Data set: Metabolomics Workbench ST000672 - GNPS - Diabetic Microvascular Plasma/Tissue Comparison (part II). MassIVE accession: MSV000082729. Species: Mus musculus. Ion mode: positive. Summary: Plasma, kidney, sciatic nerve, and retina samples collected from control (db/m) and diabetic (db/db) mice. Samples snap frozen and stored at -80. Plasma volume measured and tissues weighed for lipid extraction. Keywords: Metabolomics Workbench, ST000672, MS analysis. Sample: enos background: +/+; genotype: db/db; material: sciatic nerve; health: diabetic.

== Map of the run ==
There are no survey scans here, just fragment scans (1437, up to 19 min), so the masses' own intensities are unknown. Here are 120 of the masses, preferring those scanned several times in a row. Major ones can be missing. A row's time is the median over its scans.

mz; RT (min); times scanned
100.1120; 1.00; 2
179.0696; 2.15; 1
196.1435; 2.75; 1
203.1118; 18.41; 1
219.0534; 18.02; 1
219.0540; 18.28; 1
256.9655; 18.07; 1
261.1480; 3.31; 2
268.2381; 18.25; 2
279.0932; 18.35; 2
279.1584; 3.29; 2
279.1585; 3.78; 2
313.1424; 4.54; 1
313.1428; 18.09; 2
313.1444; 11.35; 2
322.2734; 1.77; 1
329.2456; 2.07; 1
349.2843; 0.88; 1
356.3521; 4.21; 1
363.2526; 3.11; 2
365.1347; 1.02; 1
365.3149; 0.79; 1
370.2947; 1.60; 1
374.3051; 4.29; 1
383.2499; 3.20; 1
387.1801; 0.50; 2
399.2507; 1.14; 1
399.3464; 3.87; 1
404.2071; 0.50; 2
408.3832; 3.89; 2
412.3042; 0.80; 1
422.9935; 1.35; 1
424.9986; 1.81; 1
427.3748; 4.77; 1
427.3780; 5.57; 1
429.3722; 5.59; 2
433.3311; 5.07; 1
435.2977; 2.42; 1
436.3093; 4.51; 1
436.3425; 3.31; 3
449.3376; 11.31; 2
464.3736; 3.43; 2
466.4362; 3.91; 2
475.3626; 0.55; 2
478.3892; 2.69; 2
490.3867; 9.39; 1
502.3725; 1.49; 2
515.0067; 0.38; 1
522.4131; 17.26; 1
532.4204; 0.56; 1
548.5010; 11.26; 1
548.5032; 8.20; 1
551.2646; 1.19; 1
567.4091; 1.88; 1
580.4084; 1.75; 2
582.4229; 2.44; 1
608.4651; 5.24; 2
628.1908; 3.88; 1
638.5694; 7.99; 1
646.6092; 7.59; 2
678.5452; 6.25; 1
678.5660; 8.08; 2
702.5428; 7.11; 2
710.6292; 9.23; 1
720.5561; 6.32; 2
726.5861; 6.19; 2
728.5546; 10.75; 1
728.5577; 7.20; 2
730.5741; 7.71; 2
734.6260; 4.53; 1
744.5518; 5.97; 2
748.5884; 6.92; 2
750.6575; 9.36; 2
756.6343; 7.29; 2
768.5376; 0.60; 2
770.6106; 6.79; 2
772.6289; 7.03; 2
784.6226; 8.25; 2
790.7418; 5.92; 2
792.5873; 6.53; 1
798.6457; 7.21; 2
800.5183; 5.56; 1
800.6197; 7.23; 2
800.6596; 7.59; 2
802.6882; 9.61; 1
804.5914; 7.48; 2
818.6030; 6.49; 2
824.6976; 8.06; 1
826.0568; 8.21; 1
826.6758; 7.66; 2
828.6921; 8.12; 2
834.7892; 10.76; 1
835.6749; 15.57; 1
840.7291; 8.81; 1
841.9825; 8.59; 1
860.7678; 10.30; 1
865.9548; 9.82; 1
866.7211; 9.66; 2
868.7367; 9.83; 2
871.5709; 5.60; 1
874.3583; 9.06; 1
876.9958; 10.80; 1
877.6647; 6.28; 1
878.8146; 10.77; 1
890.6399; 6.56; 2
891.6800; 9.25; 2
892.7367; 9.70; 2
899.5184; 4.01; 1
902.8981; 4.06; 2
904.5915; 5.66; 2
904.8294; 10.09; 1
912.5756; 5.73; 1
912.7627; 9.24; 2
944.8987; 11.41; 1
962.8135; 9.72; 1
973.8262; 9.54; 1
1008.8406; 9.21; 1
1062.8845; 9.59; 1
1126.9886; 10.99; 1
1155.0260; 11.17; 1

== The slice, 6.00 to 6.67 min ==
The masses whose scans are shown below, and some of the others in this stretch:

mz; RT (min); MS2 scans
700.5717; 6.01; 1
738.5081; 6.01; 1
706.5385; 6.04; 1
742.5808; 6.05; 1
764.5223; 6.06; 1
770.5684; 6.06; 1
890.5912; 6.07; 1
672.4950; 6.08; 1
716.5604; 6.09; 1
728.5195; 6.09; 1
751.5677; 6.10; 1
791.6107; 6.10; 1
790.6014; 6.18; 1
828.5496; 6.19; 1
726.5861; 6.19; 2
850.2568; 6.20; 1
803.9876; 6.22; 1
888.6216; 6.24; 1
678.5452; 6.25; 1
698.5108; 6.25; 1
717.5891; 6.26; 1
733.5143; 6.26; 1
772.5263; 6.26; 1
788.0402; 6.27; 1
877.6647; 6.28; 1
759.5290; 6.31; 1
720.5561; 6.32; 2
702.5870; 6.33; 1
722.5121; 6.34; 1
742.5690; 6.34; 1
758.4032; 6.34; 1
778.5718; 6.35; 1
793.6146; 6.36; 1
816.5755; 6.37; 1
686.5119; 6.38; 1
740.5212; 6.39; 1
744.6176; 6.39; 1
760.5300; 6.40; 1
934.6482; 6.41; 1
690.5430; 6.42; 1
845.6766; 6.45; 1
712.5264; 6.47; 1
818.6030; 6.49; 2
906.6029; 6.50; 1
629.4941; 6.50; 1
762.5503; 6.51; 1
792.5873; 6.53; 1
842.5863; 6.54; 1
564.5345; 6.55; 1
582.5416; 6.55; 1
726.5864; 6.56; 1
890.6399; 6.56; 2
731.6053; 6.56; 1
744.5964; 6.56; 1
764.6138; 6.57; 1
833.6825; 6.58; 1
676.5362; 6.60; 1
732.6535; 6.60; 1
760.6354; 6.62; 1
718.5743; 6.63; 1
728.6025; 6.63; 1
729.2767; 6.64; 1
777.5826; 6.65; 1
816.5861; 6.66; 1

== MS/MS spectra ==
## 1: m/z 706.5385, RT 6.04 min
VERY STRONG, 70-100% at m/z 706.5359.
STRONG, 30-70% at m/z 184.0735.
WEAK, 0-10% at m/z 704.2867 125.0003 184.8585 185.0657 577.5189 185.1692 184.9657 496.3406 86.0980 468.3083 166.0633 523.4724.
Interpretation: phosphatidylcholine; PC 30:0; C38H76NO8P; [M+H]+.
Peaks: m/z 706.5359 C38H77NO8P+ precursor; m/z 577.5189 C37H69O4+; m/z 496.3406 C24H51NO7P+; m/z 468.3083 C22H47NO7P+; m/z 184.0735 C5H15NO4P+; m/z 125.0003 C2H6O4P+

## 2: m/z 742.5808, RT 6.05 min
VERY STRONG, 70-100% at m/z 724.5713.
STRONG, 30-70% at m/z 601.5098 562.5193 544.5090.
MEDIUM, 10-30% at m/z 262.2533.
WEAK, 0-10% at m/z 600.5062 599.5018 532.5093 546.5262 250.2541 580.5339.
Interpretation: Ion C42H80NO9+, likely [M+H]+ of C42H79NO9; structure open. (p = 0.99).
Peaks: m/z 724.5713 C42H78NO8+ loss of H2O; m/z 599.5018 C39H67O4+; m/z 562.5193 C36H68NO3+ loss of C6H12O6; m/z 544.5090 C36H66NO2+ loss of C6H14O7; m/z 532.5093 C35H66NO2+; m/z 262.2533 C18H32N+

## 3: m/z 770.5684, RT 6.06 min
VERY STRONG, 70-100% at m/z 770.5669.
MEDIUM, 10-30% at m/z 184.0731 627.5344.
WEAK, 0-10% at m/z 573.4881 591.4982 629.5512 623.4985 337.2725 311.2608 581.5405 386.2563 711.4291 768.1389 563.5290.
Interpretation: Best ion formula, uncertain: C41H82NNaO8P+. Another ion of the same compound would help confirm this. (p = 0.71).
Peaks: m/z 770.5669 C41H82NNaO8P+ precursor; m/z 629.5512 C39H74NaO4+ loss of C2H8NO4P; m/z 573.4881 C35H66NaO4+ loss of C6H16NO4P

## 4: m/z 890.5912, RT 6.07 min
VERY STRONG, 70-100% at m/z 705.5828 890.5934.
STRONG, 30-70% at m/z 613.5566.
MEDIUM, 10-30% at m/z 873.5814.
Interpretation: Fragments are those of a phosphatidylserine. Mass fits PS 44:7, C50H84NO10P, as [M+H]+.
Peaks: m/z 890.5934 C50H85NO10P+ precursor; m/z 613.5566 C41H73O3+

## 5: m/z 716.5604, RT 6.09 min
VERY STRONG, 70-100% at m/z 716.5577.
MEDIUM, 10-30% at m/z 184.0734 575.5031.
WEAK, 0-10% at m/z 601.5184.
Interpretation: Ion C40H79NO7P+, likely [M+H]+ of C40H78NO7P; structure open. (p = 0.85). Class: Glycerophospholipids.
Peaks: m/z 716.5577 C40H79NO7P+ precursor; m/z 601.5184 C39H69O4+; m/z 575.5031 C37H67O4+; m/z 184.0734 C5H15NO4P+

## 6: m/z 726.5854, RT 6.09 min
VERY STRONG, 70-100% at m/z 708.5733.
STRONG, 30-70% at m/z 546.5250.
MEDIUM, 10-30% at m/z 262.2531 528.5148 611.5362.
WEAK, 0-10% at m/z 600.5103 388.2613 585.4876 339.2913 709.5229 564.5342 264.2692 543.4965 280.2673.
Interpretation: Composition C42H80NO8+; not identified further.

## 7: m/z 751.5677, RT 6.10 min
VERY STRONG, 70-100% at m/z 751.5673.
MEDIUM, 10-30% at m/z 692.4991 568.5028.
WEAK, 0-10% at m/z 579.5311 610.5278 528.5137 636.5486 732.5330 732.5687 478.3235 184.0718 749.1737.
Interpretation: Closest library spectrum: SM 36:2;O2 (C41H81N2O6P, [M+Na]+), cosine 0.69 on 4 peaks; too weak to name it. Formula: undetermined. Precursor loses C3H9N to 692.4991.

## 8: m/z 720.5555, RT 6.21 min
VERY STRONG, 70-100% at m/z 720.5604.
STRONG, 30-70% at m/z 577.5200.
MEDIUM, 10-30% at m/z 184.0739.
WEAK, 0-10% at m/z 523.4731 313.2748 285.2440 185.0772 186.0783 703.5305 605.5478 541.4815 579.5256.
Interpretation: Level 3: PC 31:0 | C39H78NO8P | [M+H]+.
Peaks: m/z 720.5604 C39H79NO8P+ precursor; m/z 703.5305 C39H76O8P+ loss of NH3; m/z 577.5200 C37H69O4+; m/z 541.4815 C33H65O5+ loss of C6H14NO3P; m/z 523.4731 C33H63O4+ loss of C6H16NO4P; m/z 313.2748 C19H37O3+; m/z 285.2440 C17H33O3+; m/z 184.0739 C5H15NO4P+

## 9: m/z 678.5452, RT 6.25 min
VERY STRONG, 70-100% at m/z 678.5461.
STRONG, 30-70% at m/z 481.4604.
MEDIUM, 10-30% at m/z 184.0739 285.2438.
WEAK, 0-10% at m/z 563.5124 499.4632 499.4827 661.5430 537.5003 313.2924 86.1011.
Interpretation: Level 3: PC O-29:0 | C37H76NO7P | [M+H]+.
Peaks: m/z 678.5461 C37H77NO7P+ precursor; m/z 481.4604 C31H61O3+ loss of C6H16NO4P; m/z 285.2438 C17H33O3+; m/z 184.0739 C5H15NO4P+

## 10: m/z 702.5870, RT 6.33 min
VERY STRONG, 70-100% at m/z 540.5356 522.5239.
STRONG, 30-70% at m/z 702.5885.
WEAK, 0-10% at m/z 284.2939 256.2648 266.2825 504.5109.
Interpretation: Tentative: HexCer 34:0;O2 (C40H79NO8, [M+H]+). Class: hexosylceramide.
Peaks: m/z 702.5885 C40H80NO8+ precursor; m/z 540.5356 C34H70NO3+ loss of C6H10O5; m/z 522.5239 C34H68NO2+ loss of C6H12O6; m/z 284.2939 C18H38NO+; m/z 256.2648 C16H34NO+

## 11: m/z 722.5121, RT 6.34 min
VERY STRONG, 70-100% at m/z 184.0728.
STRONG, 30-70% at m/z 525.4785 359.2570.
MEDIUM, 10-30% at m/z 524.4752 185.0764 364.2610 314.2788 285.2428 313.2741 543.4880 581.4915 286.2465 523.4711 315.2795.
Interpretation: Composition C41H73NO7P+; not identified further. (p = 0.96). Class: Glycerophospholipids. A better scan would help confirm this.
Peaks: m/z 543.4880 C33H68O3P+ loss of C8H5NO4; m/z 523.4711 C33H63O4+ loss of C8H10NO3P; m/z 364.2610 C18H39NO4P+; m/z 359.2570 C23H35O3+; m/z 313.2741 C19H37O3+; m/z 285.2428 C17H33O3+; m/z 184.0728 C5H15NO4P+

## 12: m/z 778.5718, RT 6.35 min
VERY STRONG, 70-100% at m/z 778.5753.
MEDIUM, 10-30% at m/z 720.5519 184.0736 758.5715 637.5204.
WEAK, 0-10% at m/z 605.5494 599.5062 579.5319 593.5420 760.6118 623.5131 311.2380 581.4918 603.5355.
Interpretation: The ion is best explained as C45H81NO7P+.
Peaks: m/z 778.5753 C45H81NO7P+ precursor; m/z 605.5494 C39H73O4+ loss of C6H8NO3P; m/z 603.5355 C39H71O4+ loss of C6H10NO3P; m/z 599.5062 C39H67O4+ loss of C6H14NO3P; m/z 579.5319 C37H71O4+ loss of C8H10NO3P; m/z 311.2380 C22H31O+; m/z 184.0736 C5H15NO4P+

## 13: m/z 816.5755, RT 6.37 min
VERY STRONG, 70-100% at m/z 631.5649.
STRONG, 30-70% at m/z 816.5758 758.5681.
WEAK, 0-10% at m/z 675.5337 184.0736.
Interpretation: Lipid: PS 38:2 (C44H82NO10P, [M+H]+).
Peaks: m/z 816.5758 C44H83NO10P+ precursor; m/z 758.5681 C42H81NO8P+ loss of C2H2O2; m/z 675.5337 C38H76O7P+ loss of C6H7NO3; m/z 631.5649 C41H75O4+ loss of C3H8NO6P

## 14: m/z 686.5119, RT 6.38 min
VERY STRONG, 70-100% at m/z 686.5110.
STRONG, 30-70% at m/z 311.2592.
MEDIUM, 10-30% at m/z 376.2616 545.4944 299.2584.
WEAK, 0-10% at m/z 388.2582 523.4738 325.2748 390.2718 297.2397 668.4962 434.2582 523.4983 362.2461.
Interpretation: Ion C38H73NO7P+, likely [M+H]+ of C38H72NO7P; structure open. (p = 0.95). Class: Glycerophospholipids.
Peaks: m/z 686.5110 C38H73NO7P+ precursor; m/z 545.4944 C36H65O3+ loss of C2H8NO4P; m/z 523.4738 C33H63O4+ loss of C5H10NO3P; m/z 325.2748 C20H37O3+; m/z 311.2592 C19H35O3+; m/z 299.2584 C18H35O3+

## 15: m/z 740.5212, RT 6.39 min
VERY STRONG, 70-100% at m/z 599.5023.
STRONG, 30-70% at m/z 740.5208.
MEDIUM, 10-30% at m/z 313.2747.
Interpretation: Composition C41H75NO8P+; not identified further. (p = 1.00). Class: Glycerophospholipids.
Peaks: m/z 740.5208 C41H75NO8P+ precursor; m/z 599.5023 C39H67O4+ loss of C2H8NO4P; m/z 313.2747 C19H37O3+

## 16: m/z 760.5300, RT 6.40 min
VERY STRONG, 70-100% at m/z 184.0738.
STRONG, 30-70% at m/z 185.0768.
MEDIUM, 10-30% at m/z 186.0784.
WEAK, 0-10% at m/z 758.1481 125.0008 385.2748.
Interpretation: ether phosphatidylcholine; PC O-36:8; C44H74NO7P; [M+H]+.
Peaks: m/z 184.0738 C5H15NO4P+; m/z 125.0008 C2H6O4P+

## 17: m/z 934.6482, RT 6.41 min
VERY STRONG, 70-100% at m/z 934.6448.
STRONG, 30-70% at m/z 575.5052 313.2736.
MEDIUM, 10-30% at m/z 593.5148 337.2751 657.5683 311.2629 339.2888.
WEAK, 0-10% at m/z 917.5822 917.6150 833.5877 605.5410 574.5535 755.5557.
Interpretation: Formula only (level 4): ion C49H92NO15+; adduct uncertain.
Peaks: m/z 934.6448 C49H92NO15+ precursor; m/z 917.6150 C49H89O15+ loss of NH3; m/z 833.5877 C44H83NO13+•; m/z 755.5557 C39H79O13+ loss of C10H13NO2; m/z 657.5683 C39H77O7+; m/z 605.5410 C38H71NO4+•; m/z 593.5148 C37H69O5+; m/z 575.5052 C37H67O4+; m/z 574.5535 C38H72NO2+; m/z 339.2888 C21H39O3+; m/z 337.2751 C21H37O3+; m/z 313.2736 C19H37O3+; m/z 311.2629 C22H33N+•

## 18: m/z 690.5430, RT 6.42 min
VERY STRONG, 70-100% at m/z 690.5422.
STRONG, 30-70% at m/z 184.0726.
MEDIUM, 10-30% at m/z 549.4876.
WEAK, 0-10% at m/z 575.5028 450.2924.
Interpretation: Level 3: PC O-30:1 | C38H76NO7P | [M+H]+.
Peaks: m/z 690.5422 C38H77NO7P+ precursor; m/z 575.5028 C37H67O4+; m/z 549.4876 C35H65O4+; m/z 184.0726 C5H15NO4P+

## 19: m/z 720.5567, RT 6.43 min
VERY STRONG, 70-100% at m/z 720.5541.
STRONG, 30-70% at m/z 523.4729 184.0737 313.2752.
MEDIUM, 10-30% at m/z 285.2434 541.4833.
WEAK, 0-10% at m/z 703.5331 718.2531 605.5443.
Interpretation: MGDG 14:0_16:0, C39H74O10, [M+NH4]+; monogalactosyldiacylglycerol by its class-specific fragments.
Peaks: m/z 541.4833 C33H65O5+ loss of C6H13NO5; m/z 523.4729 C33H63O4+ loss of C6H15NO6; m/z 313.2752 C19H37O3+; m/z 285.2434 C17H33O3+

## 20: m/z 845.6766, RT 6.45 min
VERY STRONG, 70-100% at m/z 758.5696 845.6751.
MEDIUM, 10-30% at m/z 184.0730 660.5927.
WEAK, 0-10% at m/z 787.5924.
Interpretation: Best ion formula, uncertain: C47H94N2O8P+.
Peaks: m/z 845.6751 C47H94N2O8P+ precursor; m/z 787.5924 C43H84N2O8P+ loss of C4H10; m/z 758.5696 C42H81NO8P+ loss of C5H13N; m/z 660.5927 C42H78NO4+; m/z 184.0730 C5H15NO4P+

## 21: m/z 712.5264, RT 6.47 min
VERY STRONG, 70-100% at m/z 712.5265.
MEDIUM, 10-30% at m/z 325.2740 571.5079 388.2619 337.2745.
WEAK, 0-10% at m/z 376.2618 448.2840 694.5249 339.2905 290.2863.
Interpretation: Elutes with scan 18, and the two masses fit one molecule, C38H76NO7P, as [M+H]+ there and [M+Na]+ here. From this scan alone: Ion C40H75NO7P+, likely [M+H]+ of C40H74NO7P; structure open. (p = 0.98). Class: Glycerophospholipids.
Peaks: m/z 712.5265 C40H75NO7P+ precursor; m/z 571.5079 C38H67O3+ loss of C2H8NO4P; m/z 448.2840 C22H43NO6P+; m/z 339.2905 C21H39O3+; m/z 337.2745 C21H37O3+; m/z 325.2740 C20H37O3+

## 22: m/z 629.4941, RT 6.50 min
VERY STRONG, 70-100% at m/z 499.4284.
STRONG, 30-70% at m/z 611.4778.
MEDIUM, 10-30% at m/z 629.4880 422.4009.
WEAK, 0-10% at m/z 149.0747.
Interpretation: Ion C35H69N2O5S+, likely [M+H]+ of C35H68N2O5S; structure open. (p = 0.98).
Chance of each structure for C35H68N2O5S [M+H]+: 0.11 CCCCCCCCCCCCCCCCCCCCCCCC(=O)SCCNC(=O)CCNC(=O)C(O)C(C)(C)CO (in silico); 0.89 not listed
Peaks: m/z 629.4880 C35H69N2O5S+ precursor; m/z 422.4009 C27H52NO2+

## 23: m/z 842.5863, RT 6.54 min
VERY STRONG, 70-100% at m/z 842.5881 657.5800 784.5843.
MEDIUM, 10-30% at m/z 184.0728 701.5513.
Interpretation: Lipid PS 40:3 (C46H84NO10P, [M+H]+); chains and positions are not fixed. (p = 1.00).
Peaks: m/z 842.5881 C46H85NO10P+ precursor; m/z 784.5843 C44H83NO8P+ loss of C2H2O2; m/z 701.5513 C40H78O7P+ loss of C6H7NO3; m/z 657.5800 C43H77O4+ loss of C3H8NO6P; m/z 184.0728 C5H15NO4P+

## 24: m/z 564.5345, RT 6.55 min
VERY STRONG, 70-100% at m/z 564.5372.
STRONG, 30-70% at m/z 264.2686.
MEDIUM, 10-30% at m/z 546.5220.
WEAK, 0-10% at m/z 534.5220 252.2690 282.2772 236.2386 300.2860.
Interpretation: Fragments are those of a ceramide. Mass fits Cer 18:1;O2/18:1, C36H69NO3, as [M+H]+.
Peaks: m/z 564.5372 C36H70NO3+ precursor; m/z 546.5220 C36H68NO2+ loss of H2O; m/z 534.5220 C35H68NO2+ loss of CH2O; m/z 264.2686 C18H34N+; m/z 252.2690 C17H34N+; m/z 236.2386 C16H30N+

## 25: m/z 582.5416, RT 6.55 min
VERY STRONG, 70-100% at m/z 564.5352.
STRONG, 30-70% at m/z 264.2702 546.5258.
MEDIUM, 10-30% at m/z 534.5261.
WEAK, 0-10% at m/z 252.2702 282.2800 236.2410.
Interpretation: Lipid Cer 36:1;O3 (C36H71NO4, [M+H]+); chains and positions are not fixed. (p = 0.97).
Peaks: m/z 564.5352 C36H70NO3+ loss of H2O; m/z 546.5258 C36H68NO2+ loss of 2 H2O; m/z 534.5261 C35H68NO2+ loss of CH4O2; m/z 282.2800 C18H36NO+; m/z 264.2702 C18H34N+; m/z 252.2702 C17H34N+

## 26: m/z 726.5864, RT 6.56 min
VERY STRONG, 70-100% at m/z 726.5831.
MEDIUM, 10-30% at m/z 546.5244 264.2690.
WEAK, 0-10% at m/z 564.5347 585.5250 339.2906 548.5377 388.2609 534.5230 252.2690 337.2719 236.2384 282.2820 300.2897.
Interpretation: Fragments are those of a hexosylceramide. Mass fits HexCer 18:1;O2/18:1, C42H79NO8, as [M+H]+.
Peaks: m/z 726.5831 C42H80NO8+ precursor; m/z 585.5250 C39H69O3+; m/z 564.5347 C36H70NO3+ loss of C6H10O5; m/z 548.5377 C36H70NO2+ loss of C6H10O6; m/z 546.5244 C36H68NO2+ loss of C6H12O6; m/z 534.5230 C35H68NO2+ loss of C7H12O6; m/z 388.2609 C24H36O4+•; m/z 339.2906 C21H39O3+; m/z 337.2719 C21H37O3+; m/z 300.2897 C18H38NO2+; m/z 264.2690 C18H34N+; m/z 252.2690 C17H34N+; m/z 236.2384 C16H30N+

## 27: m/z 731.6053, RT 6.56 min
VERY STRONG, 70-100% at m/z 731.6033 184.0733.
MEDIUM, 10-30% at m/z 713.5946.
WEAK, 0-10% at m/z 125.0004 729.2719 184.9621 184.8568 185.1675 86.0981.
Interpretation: Lipid: SM 36:1;O2 (C41H83N2O6P, [M+H]+).
Peaks: m/z 731.6033 C41H84N2O6P+ precursor; m/z 713.5946 C41H82N2O5P+ loss of H2O; m/z 184.0733 C5H15NO4P+; m/z 125.0004 C2H6O4P+

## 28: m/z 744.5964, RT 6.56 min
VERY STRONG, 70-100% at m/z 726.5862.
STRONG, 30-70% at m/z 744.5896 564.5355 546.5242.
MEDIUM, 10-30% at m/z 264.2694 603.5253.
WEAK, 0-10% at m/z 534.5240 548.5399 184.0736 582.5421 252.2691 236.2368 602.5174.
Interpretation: Level 3: related to HexCer 35:1;O2, with +CH2O (+30.0106 Da). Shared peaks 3, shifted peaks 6. Formula C42H81NO9, [M+H]+. The formula is firmer than the structure.
Peaks: m/z 726.5862 C42H80NO8+ loss of H2O; m/z 564.5355 C36H70NO3+ loss of C6H12O6; m/z 548.5399 C36H70NO2+ loss of C6H12O7; m/z 546.5242 C36H68NO2+ loss of C6H14O7; m/z 534.5240 C35H68NO2+; m/z 264.2694 C18H34N+; m/z 252.2691 C17H34N+

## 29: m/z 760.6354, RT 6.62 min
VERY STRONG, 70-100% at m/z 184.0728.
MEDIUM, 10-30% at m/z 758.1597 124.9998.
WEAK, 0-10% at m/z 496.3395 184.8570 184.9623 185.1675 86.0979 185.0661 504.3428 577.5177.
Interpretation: Ion C42H87N3O6P+, likely [M+NH4]+ of C42H83N2O6P; structure open. (p = 0.82).
Peaks: m/z 124.9998 C2H6O4P+

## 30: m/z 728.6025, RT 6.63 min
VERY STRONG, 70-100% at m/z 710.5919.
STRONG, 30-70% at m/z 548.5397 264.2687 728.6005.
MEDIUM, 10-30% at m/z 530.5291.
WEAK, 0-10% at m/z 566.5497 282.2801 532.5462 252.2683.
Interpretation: The fragments point to hexosylceramide: HexCer 18:1;O2/18:0, C42H81NO8, [M+H]+.
Peaks: m/z 728.6005 C42H82NO8+ precursor; m/z 710.5919 C42H80NO7+ loss of H2O; m/z 566.5497 C36H72NO3+ loss of C6H10O5; m/z 548.5397 C36H70NO2+ loss of C6H12O6; m/z 530.5291 C36H68NO+ loss of C6H14O7; m/z 282.2801 C18H36NO+; m/z 264.2687 C18H34N+

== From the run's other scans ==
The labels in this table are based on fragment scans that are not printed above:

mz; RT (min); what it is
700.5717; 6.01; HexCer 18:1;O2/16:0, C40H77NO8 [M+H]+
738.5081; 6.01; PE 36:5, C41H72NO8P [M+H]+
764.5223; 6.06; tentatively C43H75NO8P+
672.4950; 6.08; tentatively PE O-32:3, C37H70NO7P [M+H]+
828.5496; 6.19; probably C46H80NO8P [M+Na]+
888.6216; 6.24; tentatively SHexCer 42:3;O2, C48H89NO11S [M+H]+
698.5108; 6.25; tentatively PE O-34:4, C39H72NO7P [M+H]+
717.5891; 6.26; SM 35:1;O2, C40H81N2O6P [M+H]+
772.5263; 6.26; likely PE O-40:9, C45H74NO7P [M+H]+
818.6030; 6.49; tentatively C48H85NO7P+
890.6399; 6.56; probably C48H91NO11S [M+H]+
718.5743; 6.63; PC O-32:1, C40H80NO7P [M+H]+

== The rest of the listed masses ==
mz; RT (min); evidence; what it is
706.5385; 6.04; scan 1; PC 30:0, C38H76NO8P [M+H]+
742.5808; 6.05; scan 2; probably C42H79NO9 [M+H]+
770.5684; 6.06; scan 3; tentatively C41H82NNaO8P+
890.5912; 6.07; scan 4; PS 44:7, C50H84NO10P [M+H]+
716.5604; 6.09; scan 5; probably C40H78NO7P [M+H]+
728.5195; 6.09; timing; probably [M+Na]+ of the molecule that gives 706.5385 (PC 30:0)
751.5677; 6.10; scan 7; not assigned
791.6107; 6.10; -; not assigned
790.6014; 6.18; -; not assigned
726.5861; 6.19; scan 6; probably C42H80NO8+
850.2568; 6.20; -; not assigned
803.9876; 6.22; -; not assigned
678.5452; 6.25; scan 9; PC O-29:0, C37H76NO7P [M+H]+
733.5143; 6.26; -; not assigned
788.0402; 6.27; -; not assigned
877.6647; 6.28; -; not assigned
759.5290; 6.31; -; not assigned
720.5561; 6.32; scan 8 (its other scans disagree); PC 31:0, C39H78NO8P [M+H]+
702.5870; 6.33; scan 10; tentatively HexCer 34:0;O2 or an isomer, C40H79NO8 [M+H]+
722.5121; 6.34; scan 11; probably C41H73NO7P+
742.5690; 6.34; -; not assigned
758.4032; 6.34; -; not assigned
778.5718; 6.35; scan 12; C45H81NO7P+
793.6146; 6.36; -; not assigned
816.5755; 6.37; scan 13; PS 38:2, C44H82NO10P [M+H]+
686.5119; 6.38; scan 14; probably C38H72NO7P [M+H]+
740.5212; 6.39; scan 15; C41H75NO8P+
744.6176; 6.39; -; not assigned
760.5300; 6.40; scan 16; PC O-36:8, C44H74NO7P [M+H]+
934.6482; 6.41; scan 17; C49H92NO15+
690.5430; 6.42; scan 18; PC O-30:1, C38H76NO7P [M+H]+
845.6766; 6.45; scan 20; tentatively C47H94N2O8P+
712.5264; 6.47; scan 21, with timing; probably C40H74NO7P [M+H]+, though it may just be [M+Na]+ of the molecule that gives 690.5430 (PC O-30:1)
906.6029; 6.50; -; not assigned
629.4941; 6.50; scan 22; probably C35H68N2O5S [M+H]+
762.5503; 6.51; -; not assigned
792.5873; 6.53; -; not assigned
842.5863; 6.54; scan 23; PS 40:3, C46H84NO10P [M+H]+
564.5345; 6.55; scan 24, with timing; Cer 18:1;O2/18:1, C36H69NO3 [M+H]+, though it may just be [M+H-H2O]+ of the molecule that gives 582.5416 (Cer 36:1;O3)
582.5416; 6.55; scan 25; Cer 36:1;O3, C36H71NO4 [M+H]+
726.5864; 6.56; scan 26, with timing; HexCer 18:1;O2/18:1, C42H79NO8 [M+H]+, though it may just be [M+H-H2O]+ of the molecule that gives 744.5964 (C42H81NO9)
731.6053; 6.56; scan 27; SM 36:1;O2, C41H83N2O6P [M+H]+
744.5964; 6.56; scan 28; probably C42H81NO9 [M+H]+
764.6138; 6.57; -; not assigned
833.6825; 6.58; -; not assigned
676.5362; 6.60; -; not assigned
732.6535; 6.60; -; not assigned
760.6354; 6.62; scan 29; probably C42H83N2O6P [M+NH4]+
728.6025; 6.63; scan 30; HexCer 18:1;O2/18:0, C42H81NO8 [M+H]+
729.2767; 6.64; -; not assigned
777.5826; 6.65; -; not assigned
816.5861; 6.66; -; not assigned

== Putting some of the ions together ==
- At 6.04 min, 2 masses probably come from one molecule, PC 30:0 (C38H76NO8P): 706.5385 [M+H]+ and 728.5195 [M+Na]+.